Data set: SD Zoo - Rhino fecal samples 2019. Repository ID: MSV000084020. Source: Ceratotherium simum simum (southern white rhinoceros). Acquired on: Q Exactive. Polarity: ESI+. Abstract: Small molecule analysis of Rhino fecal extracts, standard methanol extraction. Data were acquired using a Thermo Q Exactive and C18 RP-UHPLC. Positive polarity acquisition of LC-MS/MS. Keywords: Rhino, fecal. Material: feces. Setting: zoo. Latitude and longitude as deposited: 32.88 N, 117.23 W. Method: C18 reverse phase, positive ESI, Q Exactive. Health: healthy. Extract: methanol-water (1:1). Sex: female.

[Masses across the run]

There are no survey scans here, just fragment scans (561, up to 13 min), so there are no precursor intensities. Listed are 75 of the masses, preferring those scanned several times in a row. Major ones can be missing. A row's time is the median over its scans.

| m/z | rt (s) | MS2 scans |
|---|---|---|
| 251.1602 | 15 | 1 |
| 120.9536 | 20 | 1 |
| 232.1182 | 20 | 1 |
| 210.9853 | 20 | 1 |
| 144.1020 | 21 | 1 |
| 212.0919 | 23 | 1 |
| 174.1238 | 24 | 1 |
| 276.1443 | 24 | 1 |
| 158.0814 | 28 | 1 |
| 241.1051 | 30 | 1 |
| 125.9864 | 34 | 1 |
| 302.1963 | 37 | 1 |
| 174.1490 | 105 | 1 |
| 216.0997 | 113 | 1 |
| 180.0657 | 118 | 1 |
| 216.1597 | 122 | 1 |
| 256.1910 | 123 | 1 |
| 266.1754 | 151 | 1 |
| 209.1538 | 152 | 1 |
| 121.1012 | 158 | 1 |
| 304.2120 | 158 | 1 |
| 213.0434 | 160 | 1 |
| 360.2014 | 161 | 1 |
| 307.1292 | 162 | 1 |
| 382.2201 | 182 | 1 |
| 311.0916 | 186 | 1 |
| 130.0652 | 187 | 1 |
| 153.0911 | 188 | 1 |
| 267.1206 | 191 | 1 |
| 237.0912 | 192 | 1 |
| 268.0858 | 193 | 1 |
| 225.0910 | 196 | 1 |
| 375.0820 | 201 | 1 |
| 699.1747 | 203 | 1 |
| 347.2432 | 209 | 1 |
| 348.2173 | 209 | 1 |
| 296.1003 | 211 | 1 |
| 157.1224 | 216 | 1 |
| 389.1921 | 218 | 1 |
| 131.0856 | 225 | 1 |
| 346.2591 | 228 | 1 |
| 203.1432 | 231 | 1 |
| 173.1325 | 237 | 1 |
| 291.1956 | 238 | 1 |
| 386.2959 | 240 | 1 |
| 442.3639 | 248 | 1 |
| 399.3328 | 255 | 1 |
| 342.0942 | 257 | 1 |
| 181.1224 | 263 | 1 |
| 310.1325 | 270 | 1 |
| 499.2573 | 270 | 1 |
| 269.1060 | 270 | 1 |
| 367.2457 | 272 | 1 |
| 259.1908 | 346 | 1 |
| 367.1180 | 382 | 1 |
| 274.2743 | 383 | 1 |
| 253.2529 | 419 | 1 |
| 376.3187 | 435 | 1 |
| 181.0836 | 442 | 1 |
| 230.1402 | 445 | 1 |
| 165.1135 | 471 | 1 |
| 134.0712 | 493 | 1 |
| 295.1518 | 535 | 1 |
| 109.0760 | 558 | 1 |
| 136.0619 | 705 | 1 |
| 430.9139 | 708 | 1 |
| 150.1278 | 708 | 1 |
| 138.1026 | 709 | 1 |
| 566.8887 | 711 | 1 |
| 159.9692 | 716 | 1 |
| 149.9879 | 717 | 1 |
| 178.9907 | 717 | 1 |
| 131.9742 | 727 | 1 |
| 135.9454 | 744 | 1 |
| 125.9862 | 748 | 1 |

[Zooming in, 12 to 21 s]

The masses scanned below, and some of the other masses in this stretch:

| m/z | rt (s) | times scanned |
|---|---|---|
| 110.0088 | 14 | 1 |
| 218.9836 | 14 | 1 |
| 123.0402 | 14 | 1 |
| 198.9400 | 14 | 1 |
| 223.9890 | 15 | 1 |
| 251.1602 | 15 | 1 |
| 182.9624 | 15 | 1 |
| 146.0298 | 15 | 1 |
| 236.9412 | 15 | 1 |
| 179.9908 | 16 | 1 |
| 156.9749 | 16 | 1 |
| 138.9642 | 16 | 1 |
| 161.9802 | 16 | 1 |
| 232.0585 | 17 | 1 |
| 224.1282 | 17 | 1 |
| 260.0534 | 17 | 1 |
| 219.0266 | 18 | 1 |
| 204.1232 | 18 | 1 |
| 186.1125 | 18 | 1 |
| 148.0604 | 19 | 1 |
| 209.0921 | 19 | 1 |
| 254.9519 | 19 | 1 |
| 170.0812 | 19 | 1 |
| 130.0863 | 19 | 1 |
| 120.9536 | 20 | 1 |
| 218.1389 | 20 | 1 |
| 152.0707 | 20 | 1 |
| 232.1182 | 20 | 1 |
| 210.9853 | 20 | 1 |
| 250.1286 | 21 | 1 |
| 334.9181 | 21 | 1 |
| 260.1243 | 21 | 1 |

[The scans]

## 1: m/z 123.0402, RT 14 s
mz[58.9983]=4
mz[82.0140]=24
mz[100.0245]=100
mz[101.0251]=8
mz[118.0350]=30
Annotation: Reads as magnesium adduct ion (MgC4H7N2O+).

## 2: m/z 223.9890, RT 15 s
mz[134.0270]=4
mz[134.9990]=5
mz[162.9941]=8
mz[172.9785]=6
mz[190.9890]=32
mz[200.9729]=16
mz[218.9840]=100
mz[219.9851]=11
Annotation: Likely metal adduct ion.

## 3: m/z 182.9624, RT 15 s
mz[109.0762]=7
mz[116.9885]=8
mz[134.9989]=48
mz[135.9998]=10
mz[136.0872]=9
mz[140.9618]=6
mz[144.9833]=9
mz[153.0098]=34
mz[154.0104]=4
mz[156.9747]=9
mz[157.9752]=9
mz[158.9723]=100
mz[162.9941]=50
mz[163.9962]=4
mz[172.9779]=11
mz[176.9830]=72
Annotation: No confident match or formula.

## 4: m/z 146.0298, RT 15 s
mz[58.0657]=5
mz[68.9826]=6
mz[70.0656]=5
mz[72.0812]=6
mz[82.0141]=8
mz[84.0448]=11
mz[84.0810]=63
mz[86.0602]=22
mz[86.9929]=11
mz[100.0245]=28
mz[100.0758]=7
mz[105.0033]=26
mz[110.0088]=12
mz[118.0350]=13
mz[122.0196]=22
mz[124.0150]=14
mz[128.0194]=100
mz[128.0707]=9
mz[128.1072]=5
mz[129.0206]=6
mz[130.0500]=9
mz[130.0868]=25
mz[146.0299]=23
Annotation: Reads as magnesium adduct ion (MgC3H8NO4+).

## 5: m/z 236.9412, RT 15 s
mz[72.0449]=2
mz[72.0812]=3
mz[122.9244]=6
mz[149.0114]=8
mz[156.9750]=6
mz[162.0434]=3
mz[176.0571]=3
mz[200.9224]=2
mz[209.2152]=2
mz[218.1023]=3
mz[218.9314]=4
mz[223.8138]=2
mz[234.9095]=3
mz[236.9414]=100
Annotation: Likely inorganic or metal-containing ion. A better scan would help confirm this.

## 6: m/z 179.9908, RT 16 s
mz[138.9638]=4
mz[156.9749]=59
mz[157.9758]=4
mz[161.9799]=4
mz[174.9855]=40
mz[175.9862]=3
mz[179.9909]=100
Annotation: Likely inorganic or metal-containing ion.

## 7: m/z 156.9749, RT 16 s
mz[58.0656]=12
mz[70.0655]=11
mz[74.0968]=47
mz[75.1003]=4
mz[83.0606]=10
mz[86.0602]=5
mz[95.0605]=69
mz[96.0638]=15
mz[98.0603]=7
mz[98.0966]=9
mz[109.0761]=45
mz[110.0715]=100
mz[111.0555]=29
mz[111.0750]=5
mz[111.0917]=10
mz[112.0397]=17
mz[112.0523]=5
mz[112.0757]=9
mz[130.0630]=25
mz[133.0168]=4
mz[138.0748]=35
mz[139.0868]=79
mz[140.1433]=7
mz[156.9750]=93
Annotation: No annotation.

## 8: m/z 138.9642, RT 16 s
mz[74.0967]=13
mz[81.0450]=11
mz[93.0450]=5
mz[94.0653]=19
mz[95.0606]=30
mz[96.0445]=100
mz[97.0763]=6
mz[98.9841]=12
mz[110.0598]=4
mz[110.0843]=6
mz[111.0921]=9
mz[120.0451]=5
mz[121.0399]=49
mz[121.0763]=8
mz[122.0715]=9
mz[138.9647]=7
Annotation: Unknown.

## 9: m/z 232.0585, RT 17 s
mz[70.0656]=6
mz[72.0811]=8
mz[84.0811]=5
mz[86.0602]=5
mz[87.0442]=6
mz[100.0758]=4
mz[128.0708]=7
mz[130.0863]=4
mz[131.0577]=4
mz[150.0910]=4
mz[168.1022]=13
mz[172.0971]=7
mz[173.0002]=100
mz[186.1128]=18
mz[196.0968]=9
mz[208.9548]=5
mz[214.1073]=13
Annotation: Small ions: 128.0708 C6H10NO2+, 87.0442 C4H7O2+, 86.0602 C4H8NO+, 72.0811 C4H10N+, 70.0656 C4H8N+.

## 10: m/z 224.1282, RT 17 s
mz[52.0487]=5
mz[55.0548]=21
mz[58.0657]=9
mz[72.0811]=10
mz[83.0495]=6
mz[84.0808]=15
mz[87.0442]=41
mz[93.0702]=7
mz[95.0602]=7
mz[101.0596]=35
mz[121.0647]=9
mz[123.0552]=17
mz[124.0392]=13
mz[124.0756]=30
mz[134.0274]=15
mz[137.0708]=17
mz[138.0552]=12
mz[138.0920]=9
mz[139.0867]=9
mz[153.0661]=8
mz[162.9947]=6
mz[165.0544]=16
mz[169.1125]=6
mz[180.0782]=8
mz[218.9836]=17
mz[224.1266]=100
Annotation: Losses from the precursor: C3H9N to 165.0544. Formula candidates: C12H18NO3+ 0.50. Top candidate: [M+H]+ of C12H17NO3. If C12H18NO3+: fragments: 165.0544 C9H9O3+, 138.0920 C8H12NO+, 138.0552 C7H8NO2+, 124.0756 C7H10NO+, 124.0392 C6H6NO2+, 121.0647 C8H9O+, 101.0596 C5H9O2+, 93.0702 C7H9+, 87.0442 C4H7O2+, 84.0808 C5H10N+, 83.0495 C5H7O+, 72.0811 C4H10N+, 58.0657 C3H8N+, 55.0548 C4H7+.

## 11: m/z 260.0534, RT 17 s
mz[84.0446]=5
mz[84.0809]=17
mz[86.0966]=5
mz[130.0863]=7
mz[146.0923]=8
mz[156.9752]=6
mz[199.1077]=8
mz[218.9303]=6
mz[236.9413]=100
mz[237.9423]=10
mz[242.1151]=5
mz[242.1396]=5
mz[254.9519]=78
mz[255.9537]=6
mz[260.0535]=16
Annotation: Tentative composition C8H15KNO6+. Another ion of the same compound would help confirm this. Much of the strong signal is not assigned to this ion.

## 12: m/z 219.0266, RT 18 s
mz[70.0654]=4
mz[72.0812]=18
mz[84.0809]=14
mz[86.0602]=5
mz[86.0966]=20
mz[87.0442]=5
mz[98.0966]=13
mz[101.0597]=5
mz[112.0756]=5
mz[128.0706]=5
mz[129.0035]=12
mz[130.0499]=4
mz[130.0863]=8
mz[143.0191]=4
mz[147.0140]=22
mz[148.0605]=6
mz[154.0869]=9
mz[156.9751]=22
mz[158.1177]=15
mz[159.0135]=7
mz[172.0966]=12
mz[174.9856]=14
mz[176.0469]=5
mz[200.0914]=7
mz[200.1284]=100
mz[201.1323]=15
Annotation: Small ions: 86.0602 C4H8NO+.

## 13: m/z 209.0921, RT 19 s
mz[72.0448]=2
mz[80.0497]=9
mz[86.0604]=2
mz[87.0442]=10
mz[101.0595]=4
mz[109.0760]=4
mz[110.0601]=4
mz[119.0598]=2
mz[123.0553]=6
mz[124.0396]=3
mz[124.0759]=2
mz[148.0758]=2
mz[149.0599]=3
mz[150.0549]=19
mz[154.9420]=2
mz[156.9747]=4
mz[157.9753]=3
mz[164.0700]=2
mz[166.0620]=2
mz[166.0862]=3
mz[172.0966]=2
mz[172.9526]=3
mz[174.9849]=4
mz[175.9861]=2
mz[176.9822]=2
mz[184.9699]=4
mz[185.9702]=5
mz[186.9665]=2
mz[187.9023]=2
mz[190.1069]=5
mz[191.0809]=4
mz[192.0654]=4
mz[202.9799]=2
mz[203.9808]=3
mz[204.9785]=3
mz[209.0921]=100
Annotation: Ion C10H13N2O3+, likely [M+H]+ of C10H12N2O3; structure open.
Assigned peaks: 209.0921 = C10H13N2O3+ (precursor); 192.0654 = C10H10NO3+ (loss of NH3); 191.0809 = C10H11N2O2+ (loss of H2O); 166.0862 = C9H12NO2+ (loss of HNCO); 166.0620 = C9H10O3+•; 164.0700 = C9H10NO2+ (loss of CH3NO); 150.0549 = C8H8NO2+ (loss of C2H5NO); 149.0599 = C9H9O2+ (loss of CH4N2O); 148.0758 = C9H10NO+ (loss of CH3NO2); 124.0759 = C7H10NO+ (loss of C3H3NO2); 124.0396 = C6H6NO2+ (loss of C4H7NO); 123.0553 = C6H7N2O+ (loss of C4H6O2); 119.0598 = C7H7N2+ (loss of C3H6O3); 110.0601 = C6H8NO+ (loss of C4H5NO2); 109.0760 = C6H9N2+ (loss of C4H4O3); 101.0595 = C5H9O2+ (loss of C5H4N2O); 87.0442 = C4H7O2+ (loss of C6H6N2O); 86.0604 = C4H8NO+ (loss of C6H5NO2); 80.0497 = C5H6N+ (loss of C5H7NO3); 72.0448 = C3H6NO+ (loss of C7H7NO2)
Candidates for C10H12N2O3 [M+H]+, with the chance of each: Picamilon, O=C(O)CCCNC(=O)c1cccnc1 (0.08); 4-(pyridine-4-carbonylamino)butanoic acid, O=C(O)CCCNC(=O)c1ccncc1 (0.03); not listed (0.89)

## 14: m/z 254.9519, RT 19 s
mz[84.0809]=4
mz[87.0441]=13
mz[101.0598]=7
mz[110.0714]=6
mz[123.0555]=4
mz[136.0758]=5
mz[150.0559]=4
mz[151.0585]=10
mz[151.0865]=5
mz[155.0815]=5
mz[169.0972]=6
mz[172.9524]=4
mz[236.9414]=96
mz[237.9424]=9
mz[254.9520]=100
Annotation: Likely inorganic or metal-containing ion. A better scan would help confirm this.

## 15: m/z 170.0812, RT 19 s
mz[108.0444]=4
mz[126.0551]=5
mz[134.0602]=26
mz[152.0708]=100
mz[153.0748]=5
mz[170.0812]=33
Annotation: Likely pyridoxine, Cc1ncc(CO)c(CO)c1O (C8H11NO3, [M+H]+).
Assigned peaks: 170.0812 = C8H12NO3+ (precursor); 152.0708 = C8H10NO2+ (loss of H2O); 134.0602 = C8H8NO+ (loss of 2 H2O); 126.0551 = C6H8NO2+ (loss of C2H4O); 108.0444 = C6H6NO+ (loss of C2H6O2)
Candidates for C8H11NO3 [M+H]+, with the chance of each: pyridoxine, Cc1ncc(CO)c(CO)c1O (0.80); not listed (0.20)

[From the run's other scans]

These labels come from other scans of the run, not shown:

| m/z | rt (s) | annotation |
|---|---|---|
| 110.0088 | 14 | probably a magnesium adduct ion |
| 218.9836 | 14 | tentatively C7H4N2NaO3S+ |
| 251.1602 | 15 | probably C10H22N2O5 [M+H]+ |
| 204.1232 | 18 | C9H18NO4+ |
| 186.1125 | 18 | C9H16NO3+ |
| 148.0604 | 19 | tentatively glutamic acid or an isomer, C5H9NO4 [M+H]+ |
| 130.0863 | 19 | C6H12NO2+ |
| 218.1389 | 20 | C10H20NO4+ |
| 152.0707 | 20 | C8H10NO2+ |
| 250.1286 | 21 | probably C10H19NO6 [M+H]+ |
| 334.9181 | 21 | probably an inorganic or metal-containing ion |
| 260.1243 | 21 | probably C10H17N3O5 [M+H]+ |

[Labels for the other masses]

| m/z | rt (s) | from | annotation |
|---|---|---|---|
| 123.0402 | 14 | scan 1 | probably a magnesium adduct ion |
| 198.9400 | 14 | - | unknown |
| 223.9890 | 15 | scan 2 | probably a metal adduct ion |
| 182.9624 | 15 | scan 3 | unknown |
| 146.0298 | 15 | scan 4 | probably a magnesium adduct ion |
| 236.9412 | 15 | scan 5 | probably an inorganic or metal-containing ion |
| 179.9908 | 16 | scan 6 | probably an inorganic or metal-containing ion |
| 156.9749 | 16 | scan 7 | unknown |
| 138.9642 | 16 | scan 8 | unknown |
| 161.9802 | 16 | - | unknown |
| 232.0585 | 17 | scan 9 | unknown |
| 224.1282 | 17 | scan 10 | unknown |
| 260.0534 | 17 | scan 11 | tentatively C8H15KNO6+ (the spectrum may be mixed) |
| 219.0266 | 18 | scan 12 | unknown |
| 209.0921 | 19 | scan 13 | probably C10H12N2O3 [M+H]+ |
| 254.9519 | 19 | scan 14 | probably an inorganic or metal-containing ion |
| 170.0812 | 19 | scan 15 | likely pyridoxine, C8H11NO3 [M+H]+ |
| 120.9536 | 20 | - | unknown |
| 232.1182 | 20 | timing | probably [M+H-H2O]+ of the molecule that gives 250.1286 (C10H19NO6) |
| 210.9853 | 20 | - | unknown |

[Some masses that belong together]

- At 21 s, 2 masses probably come from one molecule, C10H19NO6: 250.1286 [M+H]+ and 232.1182 [M+H-H2O]+.